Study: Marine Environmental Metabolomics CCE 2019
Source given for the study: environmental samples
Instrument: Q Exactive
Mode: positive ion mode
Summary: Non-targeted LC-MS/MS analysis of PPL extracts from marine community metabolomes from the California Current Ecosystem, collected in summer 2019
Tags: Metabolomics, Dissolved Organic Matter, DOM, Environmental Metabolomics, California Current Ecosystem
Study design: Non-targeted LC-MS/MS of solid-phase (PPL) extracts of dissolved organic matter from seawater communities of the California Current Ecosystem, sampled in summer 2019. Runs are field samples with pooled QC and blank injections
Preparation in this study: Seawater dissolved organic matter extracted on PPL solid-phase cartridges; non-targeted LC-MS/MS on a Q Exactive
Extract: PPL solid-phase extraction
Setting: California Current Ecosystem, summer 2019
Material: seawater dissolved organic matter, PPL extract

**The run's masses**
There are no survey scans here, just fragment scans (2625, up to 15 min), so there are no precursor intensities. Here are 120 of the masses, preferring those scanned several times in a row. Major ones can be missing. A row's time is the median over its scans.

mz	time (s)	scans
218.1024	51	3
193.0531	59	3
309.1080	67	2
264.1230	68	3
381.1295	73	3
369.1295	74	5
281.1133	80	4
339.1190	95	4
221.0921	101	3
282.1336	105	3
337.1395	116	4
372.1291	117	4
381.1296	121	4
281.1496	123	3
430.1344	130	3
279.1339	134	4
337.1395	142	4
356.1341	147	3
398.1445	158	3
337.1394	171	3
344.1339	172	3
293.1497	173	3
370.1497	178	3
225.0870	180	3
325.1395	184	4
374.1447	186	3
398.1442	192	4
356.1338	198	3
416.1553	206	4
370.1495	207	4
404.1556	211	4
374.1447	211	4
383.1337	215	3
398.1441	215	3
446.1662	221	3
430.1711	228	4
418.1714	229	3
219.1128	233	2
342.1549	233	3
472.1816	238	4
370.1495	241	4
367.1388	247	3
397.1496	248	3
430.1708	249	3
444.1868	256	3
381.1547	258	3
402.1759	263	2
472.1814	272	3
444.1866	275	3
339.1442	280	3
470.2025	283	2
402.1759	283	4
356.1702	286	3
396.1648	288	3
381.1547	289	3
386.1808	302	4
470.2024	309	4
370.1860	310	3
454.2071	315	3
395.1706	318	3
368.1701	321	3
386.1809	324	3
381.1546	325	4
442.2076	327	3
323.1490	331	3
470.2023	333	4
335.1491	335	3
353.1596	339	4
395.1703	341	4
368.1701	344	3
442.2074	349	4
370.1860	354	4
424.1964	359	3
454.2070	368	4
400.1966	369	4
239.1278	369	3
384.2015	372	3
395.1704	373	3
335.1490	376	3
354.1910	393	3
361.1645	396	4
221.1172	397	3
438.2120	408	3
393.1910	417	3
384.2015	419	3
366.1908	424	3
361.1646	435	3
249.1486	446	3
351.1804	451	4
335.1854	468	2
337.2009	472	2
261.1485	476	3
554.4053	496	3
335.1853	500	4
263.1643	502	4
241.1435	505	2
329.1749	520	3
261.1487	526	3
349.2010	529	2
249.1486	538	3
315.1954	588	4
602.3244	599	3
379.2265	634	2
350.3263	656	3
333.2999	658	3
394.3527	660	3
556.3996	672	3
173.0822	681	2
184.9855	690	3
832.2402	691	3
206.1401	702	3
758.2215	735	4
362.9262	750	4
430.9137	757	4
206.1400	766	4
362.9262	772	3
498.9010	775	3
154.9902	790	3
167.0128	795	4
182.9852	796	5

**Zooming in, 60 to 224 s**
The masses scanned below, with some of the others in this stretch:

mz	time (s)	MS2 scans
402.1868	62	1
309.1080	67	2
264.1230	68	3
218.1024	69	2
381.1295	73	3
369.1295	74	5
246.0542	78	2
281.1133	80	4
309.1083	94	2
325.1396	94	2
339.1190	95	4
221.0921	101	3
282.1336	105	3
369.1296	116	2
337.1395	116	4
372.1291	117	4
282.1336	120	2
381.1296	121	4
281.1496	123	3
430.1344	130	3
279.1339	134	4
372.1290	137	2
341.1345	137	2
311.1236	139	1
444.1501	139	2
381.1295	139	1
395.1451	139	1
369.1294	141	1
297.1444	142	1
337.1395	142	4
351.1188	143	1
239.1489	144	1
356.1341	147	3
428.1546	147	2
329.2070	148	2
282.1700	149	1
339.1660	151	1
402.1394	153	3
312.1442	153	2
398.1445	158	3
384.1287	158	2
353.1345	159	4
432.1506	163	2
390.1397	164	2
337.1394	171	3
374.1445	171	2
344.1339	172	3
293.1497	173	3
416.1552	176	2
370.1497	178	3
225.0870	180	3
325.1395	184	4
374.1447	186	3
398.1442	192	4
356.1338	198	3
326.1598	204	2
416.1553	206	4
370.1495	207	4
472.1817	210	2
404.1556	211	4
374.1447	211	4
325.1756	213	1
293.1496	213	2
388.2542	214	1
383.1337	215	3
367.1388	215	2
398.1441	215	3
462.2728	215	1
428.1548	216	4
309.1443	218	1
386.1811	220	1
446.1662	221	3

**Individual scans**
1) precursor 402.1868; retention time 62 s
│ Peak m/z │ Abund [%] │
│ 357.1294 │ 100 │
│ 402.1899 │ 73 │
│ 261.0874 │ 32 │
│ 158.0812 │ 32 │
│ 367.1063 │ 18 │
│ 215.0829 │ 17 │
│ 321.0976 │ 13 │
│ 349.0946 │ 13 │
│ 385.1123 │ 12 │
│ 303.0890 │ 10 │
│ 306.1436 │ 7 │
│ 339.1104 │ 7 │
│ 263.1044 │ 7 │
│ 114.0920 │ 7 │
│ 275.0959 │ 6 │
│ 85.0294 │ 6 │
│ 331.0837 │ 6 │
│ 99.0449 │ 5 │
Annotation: Losses from the precursor: C2H7N to 357.1294. Fragments with one fitting formula: 158.0812 C7H12NO3+, 114.0920 C6H12NO+. No formula scored well. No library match.

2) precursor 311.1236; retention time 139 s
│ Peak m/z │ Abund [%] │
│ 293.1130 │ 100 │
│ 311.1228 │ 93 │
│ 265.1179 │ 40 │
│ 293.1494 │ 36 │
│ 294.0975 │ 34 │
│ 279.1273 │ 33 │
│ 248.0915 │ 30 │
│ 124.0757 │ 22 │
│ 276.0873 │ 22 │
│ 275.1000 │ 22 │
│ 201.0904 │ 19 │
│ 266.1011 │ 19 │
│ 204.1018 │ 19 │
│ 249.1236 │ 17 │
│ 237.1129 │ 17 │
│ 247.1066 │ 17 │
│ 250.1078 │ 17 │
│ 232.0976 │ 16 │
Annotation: C14H19N2O6+; most likely C14H18N2O6 as [M+H]+. No structure assigned. Estimated probability 0.82.
Peak assignments:
- m/z 124.0757 C7H10NO+ (C7H9NO5 lost)
- m/z 201.0904 C13H13O2+ (CH6N2O4 lost)
- m/z 204.1018 C12H14NO2+ (C2H5NO4 lost)
- m/z 232.0976 C13H14NO3+ (CH5NO3 lost)
- m/z 237.1129 C13H17O4+ (CH2N2O2 lost)
- m/z 248.0915 C13H14NO4+ (CH5NO2 lost)
- m/z 249.1236 C13H17N2O3+ (CH2O3 lost)
- m/z 250.1078 C13H16NO4+ (CH3NO2 lost)
- m/z 265.1179 C13H17N2O4+ (CH2O2 lost)
- m/z 276.0873 C14H14NO5+ (H2O + NH3 lost)
- m/z 293.1130 C14H17N2O5+ (H2O lost)
- m/z 294.0975 C14H16NO6+ (NH3 lost)
- m/z 311.1228 precursor

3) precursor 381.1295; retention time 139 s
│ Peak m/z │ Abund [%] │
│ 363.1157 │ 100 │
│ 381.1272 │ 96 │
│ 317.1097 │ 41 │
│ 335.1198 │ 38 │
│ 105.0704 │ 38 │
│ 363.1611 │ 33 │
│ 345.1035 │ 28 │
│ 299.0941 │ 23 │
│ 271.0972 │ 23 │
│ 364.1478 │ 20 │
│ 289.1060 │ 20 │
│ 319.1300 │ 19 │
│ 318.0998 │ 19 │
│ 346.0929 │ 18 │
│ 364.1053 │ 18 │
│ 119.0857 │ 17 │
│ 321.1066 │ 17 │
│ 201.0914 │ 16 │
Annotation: Losses from the precursor: H2O + NH3 to 346.0929. Fragments with one fitting formula: 119.0857 C9H11+, 105.0704 C8H9+. No formula scored well. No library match.

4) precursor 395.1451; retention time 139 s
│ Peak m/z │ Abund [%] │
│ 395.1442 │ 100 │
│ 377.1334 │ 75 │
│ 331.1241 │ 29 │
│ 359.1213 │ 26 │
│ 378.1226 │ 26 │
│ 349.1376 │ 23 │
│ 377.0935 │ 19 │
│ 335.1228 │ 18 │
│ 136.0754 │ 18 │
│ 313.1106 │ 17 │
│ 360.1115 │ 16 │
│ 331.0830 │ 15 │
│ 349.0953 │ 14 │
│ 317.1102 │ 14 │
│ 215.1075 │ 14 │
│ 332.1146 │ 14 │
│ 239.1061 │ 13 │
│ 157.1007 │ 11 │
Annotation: No formula scored well. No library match.

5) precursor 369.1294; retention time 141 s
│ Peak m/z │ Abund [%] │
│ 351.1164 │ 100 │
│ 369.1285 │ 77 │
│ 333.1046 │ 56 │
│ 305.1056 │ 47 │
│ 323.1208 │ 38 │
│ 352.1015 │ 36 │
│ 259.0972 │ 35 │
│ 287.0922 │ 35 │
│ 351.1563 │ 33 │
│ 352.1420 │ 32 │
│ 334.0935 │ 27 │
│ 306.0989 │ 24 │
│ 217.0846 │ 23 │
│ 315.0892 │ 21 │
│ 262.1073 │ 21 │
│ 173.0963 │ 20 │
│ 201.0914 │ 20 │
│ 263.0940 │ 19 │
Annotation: Losses from the precursor: H2O + NH3 to 334.0935. No formula scored well. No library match.

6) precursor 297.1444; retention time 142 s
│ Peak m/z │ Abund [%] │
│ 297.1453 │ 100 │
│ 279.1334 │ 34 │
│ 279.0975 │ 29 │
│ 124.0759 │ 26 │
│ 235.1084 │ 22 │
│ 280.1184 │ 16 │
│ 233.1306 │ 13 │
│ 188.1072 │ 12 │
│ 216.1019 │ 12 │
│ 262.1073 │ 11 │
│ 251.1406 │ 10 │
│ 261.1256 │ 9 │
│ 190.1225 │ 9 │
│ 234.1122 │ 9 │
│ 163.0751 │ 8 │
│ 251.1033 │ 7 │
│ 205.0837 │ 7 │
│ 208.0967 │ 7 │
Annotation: The ion is C14H21N2O5+. Estimated probability 0.98.
Peak assignments:
- m/z 124.0759 C7H10NO+ (C7H11NO4 lost)
- m/z 163.0751 C10H11O2+ (C4H10N2O3 lost)
- m/z 188.1072 C12H14NO+ (C2H7NO4 lost)
- m/z 190.1225 C12H16NO+ (C2H5NO4 lost)
- m/z 208.0967 C11H14NO3+ (C3H7NO2 lost)
- m/z 216.1019 C13H14NO2+
- m/z 234.1122 C13H16NO3+ (CH5NO2 lost)
- m/z 235.1084 C12H15N2O3+ (C2H6O2 lost)
- m/z 251.1033 C12H15N2O4+ (C2H6O lost)
- m/z 262.1073 C14H16NO4+ (H2O + NH3 lost)
- m/z 280.1184 C14H18NO5+ (NH3 lost)
- m/z 297.1453 precursor

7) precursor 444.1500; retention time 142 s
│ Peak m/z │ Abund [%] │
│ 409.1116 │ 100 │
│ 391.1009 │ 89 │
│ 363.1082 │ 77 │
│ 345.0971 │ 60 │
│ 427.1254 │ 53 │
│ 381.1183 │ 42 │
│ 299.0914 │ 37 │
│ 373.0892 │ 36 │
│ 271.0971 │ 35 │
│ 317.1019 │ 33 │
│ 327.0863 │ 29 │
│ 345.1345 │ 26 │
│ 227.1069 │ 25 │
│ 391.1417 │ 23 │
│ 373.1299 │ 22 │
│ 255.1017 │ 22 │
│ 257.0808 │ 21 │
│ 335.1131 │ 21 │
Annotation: C19H26NO11+; most likely C19H22O11 as [M+NH4]+. No structure assigned. Estimated probability 0.97.
Peak assignments:
- m/z 227.1069 C15H15O2+
- m/z 255.1017 C16H15O3+
- m/z 271.0971 C16H15O4+
- m/z 299.0914 C17H15O5+
- m/z 317.1019 C17H17O6+
- m/z 327.0863 C18H15O6+
- m/z 335.1131 C17H19O7+ (C2H7NO4 lost)
- m/z 345.0971 C18H17O7+
- m/z 363.1082 C18H19O8+
- m/z 381.1183 C18H21O9+ (CH5NO2 lost)
- m/z 427.1254 C19H23O11+ (NH3 lost)

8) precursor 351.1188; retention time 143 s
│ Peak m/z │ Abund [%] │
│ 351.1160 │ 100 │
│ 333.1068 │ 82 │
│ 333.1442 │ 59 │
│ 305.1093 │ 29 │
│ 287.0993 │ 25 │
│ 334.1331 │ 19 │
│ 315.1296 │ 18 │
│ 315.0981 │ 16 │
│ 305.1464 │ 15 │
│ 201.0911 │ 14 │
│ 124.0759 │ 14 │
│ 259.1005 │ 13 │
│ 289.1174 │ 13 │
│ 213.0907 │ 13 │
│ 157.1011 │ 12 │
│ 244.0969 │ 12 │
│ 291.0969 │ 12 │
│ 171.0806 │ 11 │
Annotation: Losses from the precursor: 2 H2O to 315.0981. Fragments with one fitting formula: 124.0759 C7H10NO+. No formula scored well. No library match.

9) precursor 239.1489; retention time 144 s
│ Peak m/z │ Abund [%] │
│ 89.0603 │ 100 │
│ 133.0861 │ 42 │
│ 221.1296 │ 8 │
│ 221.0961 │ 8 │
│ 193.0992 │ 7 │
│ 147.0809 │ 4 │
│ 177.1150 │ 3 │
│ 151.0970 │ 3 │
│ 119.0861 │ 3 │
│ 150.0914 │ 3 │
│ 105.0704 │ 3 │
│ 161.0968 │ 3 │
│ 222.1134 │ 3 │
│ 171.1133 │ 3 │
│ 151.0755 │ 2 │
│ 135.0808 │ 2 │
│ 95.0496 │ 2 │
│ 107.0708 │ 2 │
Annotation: [M+H]+ of C10H22O6, probably pentaethylene glycol, OCCOCCOCCOCCOCCO. Estimated probability 0.76.
Peak assignments:
- m/z 89.0603 C4H9O2+ (C6H14O4 lost)
Chance of each structure for C10H22O6 [M+H]+:
- pentaethylene glycol, OCCOCCOCCOCCOCCO (76%)
- other (24%)

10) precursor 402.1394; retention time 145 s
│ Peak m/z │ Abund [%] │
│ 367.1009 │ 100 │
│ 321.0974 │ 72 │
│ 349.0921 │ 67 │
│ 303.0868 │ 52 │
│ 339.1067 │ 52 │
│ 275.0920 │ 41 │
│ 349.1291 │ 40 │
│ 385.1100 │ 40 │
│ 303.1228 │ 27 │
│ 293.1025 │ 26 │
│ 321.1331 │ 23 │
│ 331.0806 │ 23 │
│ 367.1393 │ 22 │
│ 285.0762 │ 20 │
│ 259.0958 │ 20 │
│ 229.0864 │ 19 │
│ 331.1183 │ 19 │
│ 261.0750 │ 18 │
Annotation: C17H24NO10+; most likely C17H20O10 as [M+NH4]+. No structure assigned. Estimated probability 0.99.
Peak assignments:
- m/z 229.0864 C14H13O3+
- m/z 275.0920 C15H15O5+
- m/z 285.0762 C16H13O5+
- m/z 293.1025 C15H17O6+ (C2H7NO4 lost)
- m/z 303.0868 C16H15O6+
- m/z 321.0974 C16H17O7+
- m/z 349.0921 C17H17O8+ (2 H2O + NH3 lost)

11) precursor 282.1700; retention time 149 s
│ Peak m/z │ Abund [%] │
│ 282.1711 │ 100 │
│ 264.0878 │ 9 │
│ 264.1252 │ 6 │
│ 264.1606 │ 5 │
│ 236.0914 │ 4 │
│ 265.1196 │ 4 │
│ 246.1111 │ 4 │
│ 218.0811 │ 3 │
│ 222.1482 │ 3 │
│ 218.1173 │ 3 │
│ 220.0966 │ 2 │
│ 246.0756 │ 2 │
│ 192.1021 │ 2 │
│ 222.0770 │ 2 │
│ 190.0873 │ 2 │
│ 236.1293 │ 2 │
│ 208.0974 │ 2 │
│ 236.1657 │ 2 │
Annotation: C15H24NO4+; most likely C15H23NO4 as [M+H]+. No structure assigned. Estimated probability 0.73.
Peak assignments:
- m/z 192.1021 C11H14NO2+ (C4H10O2 lost)
- m/z 208.0974 C11H14NO3+ (C4H10O lost)
- m/z 218.1173 C13H16NO2+
- m/z 220.0966 C12H14NO3+
- m/z 236.1293 C13H18NO3+ (C2H6O lost)
- m/z 236.1657 C14H22NO2+ (CH2O2 lost)
- m/z 264.1606 C15H22NO3+ (H2O lost)
- m/z 282.1711 precursor

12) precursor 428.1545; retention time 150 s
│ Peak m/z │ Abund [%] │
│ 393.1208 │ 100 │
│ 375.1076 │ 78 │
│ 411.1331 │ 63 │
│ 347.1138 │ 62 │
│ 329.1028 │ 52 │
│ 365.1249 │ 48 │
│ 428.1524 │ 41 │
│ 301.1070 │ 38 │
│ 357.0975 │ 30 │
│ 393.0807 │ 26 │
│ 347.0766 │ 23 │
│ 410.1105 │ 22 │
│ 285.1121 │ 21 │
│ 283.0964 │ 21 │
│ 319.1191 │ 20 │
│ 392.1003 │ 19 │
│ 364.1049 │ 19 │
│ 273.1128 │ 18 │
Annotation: C19H26NO10+; most likely C19H22O10 as [M+NH4]+. No structure assigned. Estimated probability 0.85.
Peak assignments:
- m/z 273.1128 C16H17O4+ (C3H9NO6 lost)
- m/z 283.0964 C17H15O4+
- m/z 285.1121 C17H17O4+
- m/z 301.1070 C17H17O5+
- m/z 319.1191 C17H19O6+ (C2H7NO4 lost)
- m/z 329.1028 C18H17O6+
- m/z 347.0766 C17H15O8+
- m/z 347.1138 C18H19O7+
- m/z 357.0975 C19H17O7+
- m/z 365.1249 C18H21O8+ (CH5NO2 lost)
- m/z 375.1076 C19H19O8+ (2 H2O + NH3 lost)
- m/z 428.1524 precursor

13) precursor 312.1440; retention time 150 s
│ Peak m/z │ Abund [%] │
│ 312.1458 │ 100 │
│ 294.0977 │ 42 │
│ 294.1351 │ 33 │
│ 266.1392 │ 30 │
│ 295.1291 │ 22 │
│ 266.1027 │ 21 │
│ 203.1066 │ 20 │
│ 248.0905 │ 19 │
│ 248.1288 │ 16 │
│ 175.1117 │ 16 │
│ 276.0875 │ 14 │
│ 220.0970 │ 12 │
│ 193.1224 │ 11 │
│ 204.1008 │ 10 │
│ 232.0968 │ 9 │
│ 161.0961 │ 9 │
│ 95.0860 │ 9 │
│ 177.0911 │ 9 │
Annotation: C15H22NO6+; most likely C15H21NO6 as [M+H]+. No structure assigned. Estimated probability 0.92.
Peak assignments:
- m/z 95.0860 C7H11+
- m/z 161.0961 C11H13O+ (C4H9NO5 lost)
- m/z 175.1117 C12H15O+ (C3H7NO5 lost)
- m/z 177.0911 C11H13O2+ (C4H9NO4 lost)
- m/z 193.1224 C12H17O2+ (C3H5NO4 lost)
- m/z 203.1066 C13H15O2+ (C2H7NO4 lost)
- m/z 220.0970 C12H14NO3+ (C3H8O3 lost)
- m/z 232.0968 C13H14NO3+
- m/z 248.1288 C14H18NO3+ (CH2O2 + H2O lost)
- m/z 266.1027 C13H16NO5+ (C2H6O lost)
- m/z 266.1392 C14H20NO4+ (CH2O2 lost)
- m/z 294.1351 C15H20NO5+ (H2O lost)
- m/z 312.1458 precursor

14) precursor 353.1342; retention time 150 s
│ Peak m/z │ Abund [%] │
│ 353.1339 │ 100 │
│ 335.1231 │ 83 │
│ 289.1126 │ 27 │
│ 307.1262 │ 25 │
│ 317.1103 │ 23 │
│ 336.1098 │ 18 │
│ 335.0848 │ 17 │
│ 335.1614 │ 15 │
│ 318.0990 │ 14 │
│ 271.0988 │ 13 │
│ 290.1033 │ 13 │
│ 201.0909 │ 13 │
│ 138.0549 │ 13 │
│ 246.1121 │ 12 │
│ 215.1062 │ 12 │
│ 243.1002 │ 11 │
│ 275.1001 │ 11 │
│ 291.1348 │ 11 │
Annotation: Best ion formula, uncertain: C16H21N2O7+.

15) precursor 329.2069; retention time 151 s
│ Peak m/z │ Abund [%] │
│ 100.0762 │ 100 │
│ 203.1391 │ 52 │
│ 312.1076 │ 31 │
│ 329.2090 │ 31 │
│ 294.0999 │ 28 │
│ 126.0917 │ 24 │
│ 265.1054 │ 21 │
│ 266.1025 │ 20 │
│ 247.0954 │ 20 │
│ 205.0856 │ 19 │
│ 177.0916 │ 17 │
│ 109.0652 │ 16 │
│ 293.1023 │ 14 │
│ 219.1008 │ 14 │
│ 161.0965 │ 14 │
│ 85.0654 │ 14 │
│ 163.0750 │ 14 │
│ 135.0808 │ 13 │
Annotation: Best ion formula, uncertain: C16H29N2O5+. This scan alone may not settle the call. Estimated probability 0.78.
Peak assignments:
- m/z 85.0654 C5H9O+
- m/z 100.0762 C5H10NO+
- m/z 109.0652 C7H9O+
- m/z 126.0917 C7H12NO+
- m/z 135.0808 C9H11O+ (C7H18N2O4 lost)
- m/z 161.0965 C11H13O+
- m/z 163.0750 C10H11O2+
- m/z 177.0916 C11H13O2+
- m/z 203.1391 C9H19N2O3+ (C7H10O2 lost)
- m/z 329.2090 precursor

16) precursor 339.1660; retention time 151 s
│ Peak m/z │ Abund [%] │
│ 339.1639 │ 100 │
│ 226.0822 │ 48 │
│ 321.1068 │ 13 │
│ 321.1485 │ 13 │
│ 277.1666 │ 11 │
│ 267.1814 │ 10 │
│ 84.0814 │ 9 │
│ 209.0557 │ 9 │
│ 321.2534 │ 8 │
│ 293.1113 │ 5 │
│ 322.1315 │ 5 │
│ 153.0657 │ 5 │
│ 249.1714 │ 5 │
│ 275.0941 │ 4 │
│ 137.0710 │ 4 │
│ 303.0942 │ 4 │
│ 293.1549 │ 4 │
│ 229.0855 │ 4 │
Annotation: Fragments with one fitting formula: 153.0657 C7H9N2O2+, 137.0710 C7H9N2O+, 84.0814 C5H10N+. Candidate ion formulas, none certain: C15H23N4O5+ 0.19. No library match.

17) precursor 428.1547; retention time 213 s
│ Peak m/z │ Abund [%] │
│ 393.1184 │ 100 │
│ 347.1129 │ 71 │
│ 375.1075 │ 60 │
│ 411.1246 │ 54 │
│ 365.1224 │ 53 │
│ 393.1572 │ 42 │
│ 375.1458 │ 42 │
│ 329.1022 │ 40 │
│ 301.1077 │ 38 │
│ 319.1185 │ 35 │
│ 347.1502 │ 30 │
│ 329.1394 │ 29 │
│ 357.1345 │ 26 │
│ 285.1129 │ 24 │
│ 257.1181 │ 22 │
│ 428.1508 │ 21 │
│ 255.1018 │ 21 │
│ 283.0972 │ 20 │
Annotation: C19H26NO10+; most likely C19H22O10 as [M+NH4]+. No structure assigned. Estimated probability 0.90.
Peak assignments:
- m/z 255.1018 C16H15O3+
- m/z 257.1181 C16H17O3+ (C3H9NO7 lost)
- m/z 283.0972 C17H15O4+
- m/z 285.1129 C17H17O4+
- m/z 301.1077 C17H17O5+
- m/z 319.1185 C17H19O6+ (C2H7NO4 lost)
- m/z 329.1022 C18H17O6+
- m/z 347.1129 C18H19O7+
- m/z 375.1075 C19H19O8+ (2 H2O + NH3 lost)
- m/z 393.1184 C19H21O9+ (H2O + NH3 lost)
- m/z 428.1508 precursor

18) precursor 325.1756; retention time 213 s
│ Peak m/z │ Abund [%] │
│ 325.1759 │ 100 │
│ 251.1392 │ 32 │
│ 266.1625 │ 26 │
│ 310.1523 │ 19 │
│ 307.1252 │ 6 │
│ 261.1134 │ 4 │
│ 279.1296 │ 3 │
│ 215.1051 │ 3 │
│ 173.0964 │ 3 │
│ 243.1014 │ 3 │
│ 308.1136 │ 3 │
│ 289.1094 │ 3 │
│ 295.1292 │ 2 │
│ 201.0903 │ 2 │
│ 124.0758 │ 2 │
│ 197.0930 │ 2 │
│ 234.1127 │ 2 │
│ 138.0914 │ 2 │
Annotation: Best ion formula, uncertain: C16H25N2O5+. Estimated probability 0.69.
Peak assignments:
- m/z 124.0758 C7H10NO+
- m/z 138.0914 C8H12NO+ (C8H13NO4 lost)
- m/z 173.0964 C12H13O+ (C4H12N2O4 lost)
- m/z 197.0930 C9H13N2O3+ (C7H12O2 lost)
- m/z 234.1127 C13H16NO3+ (C3H9NO2 lost)
- m/z 243.1014 C15H15O3+
- m/z 251.1392 C13H19N2O3+ (C3H6O2 lost)
- m/z 261.1134 C15H17O4+
- m/z 266.1625 C14H22N2O3+•
- m/z 295.1292 C14H19N2O5+ (C2H6 lost)
- m/z 310.1523 C15H22N2O5+•
- m/z 325.1759 precursor

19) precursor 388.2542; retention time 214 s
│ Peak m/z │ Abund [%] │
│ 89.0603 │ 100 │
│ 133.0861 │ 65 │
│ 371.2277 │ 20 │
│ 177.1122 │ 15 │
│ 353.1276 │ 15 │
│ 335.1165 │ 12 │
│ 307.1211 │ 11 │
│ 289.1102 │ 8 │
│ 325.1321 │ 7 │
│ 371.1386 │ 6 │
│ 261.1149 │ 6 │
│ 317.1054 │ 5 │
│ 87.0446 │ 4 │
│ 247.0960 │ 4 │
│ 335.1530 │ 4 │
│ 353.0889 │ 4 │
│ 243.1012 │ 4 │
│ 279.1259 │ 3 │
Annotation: [M+NH4]+ of C16H34O9, probably Octaethylene glycol, OCCOCCOCCOCCOCCOCCOCCOCCO. Estimated probability 0.85. Class: Organooxygen compounds.
Peak assignments:
- m/z 87.0446 C4H7O2+
- m/z 89.0603 C4H9O2+
- m/z 177.1122 C8H17O4+
- m/z 371.2277 C16H35O9+ (NH3 lost)
Chance of each structure for C16H34O9 [M+NH4]+:
- Octaethylene glycol, OCCOCCOCCOCCOCCOCCOCCOCCO (85%)
- other (15%)

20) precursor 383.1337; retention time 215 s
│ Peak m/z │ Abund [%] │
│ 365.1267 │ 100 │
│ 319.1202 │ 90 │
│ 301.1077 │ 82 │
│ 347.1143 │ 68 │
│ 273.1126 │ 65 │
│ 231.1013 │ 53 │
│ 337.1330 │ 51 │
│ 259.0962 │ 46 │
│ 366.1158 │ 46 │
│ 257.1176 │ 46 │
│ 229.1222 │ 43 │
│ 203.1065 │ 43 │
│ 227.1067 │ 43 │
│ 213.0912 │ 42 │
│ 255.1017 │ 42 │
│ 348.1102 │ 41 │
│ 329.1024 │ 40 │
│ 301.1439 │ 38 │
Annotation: Losses from the precursor: 2 H2O to 347.1143, 3 H2O to 329.1024. No formula scored well. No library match.

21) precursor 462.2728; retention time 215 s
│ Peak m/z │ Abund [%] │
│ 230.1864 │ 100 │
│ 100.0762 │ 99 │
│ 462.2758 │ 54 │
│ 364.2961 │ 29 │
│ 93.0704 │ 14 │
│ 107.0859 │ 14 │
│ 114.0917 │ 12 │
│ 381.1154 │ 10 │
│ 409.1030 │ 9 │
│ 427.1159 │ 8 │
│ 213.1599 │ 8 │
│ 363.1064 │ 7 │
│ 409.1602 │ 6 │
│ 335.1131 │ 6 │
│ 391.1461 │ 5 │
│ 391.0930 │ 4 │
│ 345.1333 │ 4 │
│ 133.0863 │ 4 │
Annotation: Losses from the precursor: H3PO4 to 364.2961. Fragments with one fitting formula: 114.0917 C6H12NO+, 107.0859 C8H11+, 100.0762 C5H10NO+, 93.0704 C7H9+. No formula scored well. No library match.

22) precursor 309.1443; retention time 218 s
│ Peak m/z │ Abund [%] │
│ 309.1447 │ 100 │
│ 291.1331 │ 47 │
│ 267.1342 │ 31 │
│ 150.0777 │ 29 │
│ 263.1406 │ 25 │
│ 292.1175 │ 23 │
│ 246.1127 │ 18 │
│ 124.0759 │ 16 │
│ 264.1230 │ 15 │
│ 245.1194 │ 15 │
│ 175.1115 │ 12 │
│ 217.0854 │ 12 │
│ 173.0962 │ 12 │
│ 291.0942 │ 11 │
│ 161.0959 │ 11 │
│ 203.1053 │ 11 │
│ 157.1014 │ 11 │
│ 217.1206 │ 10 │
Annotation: The ion is C15H21N2O5+. This scan alone may not settle the call. Estimated probability 0.97.
Peak assignments:
- m/z 124.0759 C7H10NO+ (C8H11NO4 lost)
- m/z 161.0959 C11H13O+ (C4H8N2O4 lost)
- m/z 173.0962 C12H13O+ (C3H8N2O4 lost)
- m/z 175.1115 C12H15O+ (C3H6N2O4 lost)
- m/z 217.0854 C13H13O3+ (C2H8N2O2 lost)
- m/z 246.1127 C14H16NO3+ (CH5NO2 lost)
- m/z 264.1230 C14H18NO4+ (CH3NO lost)
- m/z 267.1342 C13H19N2O4+ (C2H2O lost)
- m/z 309.1447 precursor

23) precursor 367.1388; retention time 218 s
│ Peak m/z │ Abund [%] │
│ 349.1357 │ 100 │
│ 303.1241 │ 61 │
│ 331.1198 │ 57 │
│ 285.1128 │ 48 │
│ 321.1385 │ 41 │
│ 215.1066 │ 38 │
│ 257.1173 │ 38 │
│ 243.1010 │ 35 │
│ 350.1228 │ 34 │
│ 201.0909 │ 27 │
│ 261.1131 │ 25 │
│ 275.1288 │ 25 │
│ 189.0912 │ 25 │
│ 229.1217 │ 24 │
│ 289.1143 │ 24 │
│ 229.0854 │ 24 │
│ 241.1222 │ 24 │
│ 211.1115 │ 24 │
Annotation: Losses from the precursor: CH2O2 + H2O to 303.1241. No formula scored well. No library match.

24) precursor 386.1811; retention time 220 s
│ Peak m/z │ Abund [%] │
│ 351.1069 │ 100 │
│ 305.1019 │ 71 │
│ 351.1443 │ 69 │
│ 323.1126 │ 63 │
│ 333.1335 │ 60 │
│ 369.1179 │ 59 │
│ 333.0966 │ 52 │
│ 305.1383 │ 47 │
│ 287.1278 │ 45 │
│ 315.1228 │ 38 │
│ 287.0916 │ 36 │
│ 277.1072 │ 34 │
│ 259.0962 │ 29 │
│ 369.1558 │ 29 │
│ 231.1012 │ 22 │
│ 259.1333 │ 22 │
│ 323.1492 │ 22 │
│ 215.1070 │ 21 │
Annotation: C18H28NO8+; most likely C18H24O8 as [M+NH4]+. No structure assigned. Estimated probability 0.99.
Peak assignments:
- m/z 259.0962 C15H15O4+
- m/z 259.1333 C16H19O3+
- m/z 277.1072 C15H17O5+
- m/z 287.0916 C16H15O5+
- m/z 287.1278 C17H19O4+
- m/z 305.1019 C16H17O6+
- m/z 305.1383 C17H21O5+
- m/z 315.1228 C18H19O5+
- m/z 323.1126 C16H19O7+
- m/z 323.1492 C17H23O6+ (CH5NO2 lost)
- m/z 333.1335 C18H21O6+ (2 H2O + NH3 lost)
- m/z 351.1443 C18H23O7+ (H2O + NH3 lost)
- m/z 369.1558 C18H25O8+ (NH3 lost)

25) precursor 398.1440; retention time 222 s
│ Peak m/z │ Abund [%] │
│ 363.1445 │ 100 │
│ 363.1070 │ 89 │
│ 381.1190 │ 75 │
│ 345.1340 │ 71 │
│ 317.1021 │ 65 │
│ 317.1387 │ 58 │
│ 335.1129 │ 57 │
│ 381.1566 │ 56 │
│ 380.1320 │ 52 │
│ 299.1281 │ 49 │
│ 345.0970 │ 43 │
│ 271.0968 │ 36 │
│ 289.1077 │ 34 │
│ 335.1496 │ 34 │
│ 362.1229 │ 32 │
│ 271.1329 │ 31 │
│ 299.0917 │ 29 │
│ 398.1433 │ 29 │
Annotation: The ion is C18H24NO9+. Estimated probability 0.95.
Peak assignments:
- m/z 271.0968 C16H15O4+
- m/z 271.1329 C17H19O3+ (CH5NO6 lost)
- m/z 289.1077 C16H17O5+ (C2H7NO4 lost)
- m/z 299.0917 C17H15O5+
- m/z 317.1021 C17H17O6+
- m/z 335.1129 C17H19O7+ (CH5NO2 lost)
- m/z 345.0970 C18H17O7+ (2 H2O + NH3 lost)
- m/z 362.1229 C18H20NO7+ (2 H2O lost)
- m/z 363.1070 C18H19O8+ (H2O + NH3 lost)
- m/z 381.1190 C18H21O9+ (NH3 lost)
- m/z 398.1433 precursor

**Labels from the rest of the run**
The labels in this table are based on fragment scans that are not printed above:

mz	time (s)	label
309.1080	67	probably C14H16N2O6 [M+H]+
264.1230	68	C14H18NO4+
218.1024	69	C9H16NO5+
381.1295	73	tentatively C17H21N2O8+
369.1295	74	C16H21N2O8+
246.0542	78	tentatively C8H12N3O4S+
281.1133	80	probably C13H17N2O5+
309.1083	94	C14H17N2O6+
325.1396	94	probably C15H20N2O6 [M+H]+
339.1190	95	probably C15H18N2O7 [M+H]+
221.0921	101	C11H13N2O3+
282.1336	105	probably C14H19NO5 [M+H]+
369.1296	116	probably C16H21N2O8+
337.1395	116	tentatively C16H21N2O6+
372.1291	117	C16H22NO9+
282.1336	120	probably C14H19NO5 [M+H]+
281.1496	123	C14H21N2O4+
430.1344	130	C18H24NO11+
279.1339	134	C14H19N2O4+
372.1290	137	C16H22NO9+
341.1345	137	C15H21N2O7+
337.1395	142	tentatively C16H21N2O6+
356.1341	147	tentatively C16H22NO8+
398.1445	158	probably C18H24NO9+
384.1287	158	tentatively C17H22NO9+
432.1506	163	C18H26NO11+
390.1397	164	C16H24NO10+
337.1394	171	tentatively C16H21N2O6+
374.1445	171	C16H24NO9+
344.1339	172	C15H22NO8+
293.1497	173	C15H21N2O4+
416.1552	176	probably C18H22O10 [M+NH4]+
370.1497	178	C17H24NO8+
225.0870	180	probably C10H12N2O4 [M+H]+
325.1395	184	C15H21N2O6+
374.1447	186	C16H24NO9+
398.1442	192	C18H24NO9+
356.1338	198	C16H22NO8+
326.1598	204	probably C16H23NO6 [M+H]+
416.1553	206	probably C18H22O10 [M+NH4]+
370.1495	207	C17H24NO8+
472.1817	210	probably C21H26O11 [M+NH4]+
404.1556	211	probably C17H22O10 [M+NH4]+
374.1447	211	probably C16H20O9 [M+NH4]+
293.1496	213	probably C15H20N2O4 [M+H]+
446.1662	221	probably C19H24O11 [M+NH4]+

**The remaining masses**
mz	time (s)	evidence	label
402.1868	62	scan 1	unknown
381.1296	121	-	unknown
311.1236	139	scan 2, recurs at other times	probably C14H18N2O6 [M+H]+ (perhaps background, or a peak's tail)
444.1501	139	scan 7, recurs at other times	probably C19H22O11 [M+NH4]+ (perhaps background, or a peak's tail)
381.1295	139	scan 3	unknown
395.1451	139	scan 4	unknown
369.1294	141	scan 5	unknown
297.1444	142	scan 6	C14H21N2O5+
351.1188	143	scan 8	unknown
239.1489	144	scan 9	likely pentaethylene glycol, C10H22O6 [M+H]+, usually a lab contaminant
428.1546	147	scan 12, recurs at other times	probably C19H22O10 [M+NH4]+ (perhaps background, or a peak's tail)
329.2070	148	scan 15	tentatively C16H29N2O5+
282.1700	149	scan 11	probably C15H23NO4 [M+H]+
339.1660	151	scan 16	unknown
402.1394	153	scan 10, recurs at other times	probably C17H20O10 [M+NH4]+ (perhaps background, or a peak's tail)
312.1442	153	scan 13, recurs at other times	probably C15H21NO6 [M+H]+ (perhaps background, or a peak's tail)
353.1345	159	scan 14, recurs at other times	tentatively C16H21N2O7+ (perhaps background, or a peak's tail)
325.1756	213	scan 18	tentatively C16H25N2O5+
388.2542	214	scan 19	likely Octaethylene glycol, C16H34O9 [M+NH4]+, usually a lab contaminant
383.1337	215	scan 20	unknown
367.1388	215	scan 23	unknown
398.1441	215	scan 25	C18H24NO9+
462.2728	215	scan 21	unknown
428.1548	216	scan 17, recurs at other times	probably C19H22O10 [M+NH4]+ (perhaps background, or a peak's tail)
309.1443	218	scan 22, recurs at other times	probably C15H21N2O5+ (perhaps background, or a peak's tail)
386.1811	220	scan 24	probably C18H24O8 [M+NH4]+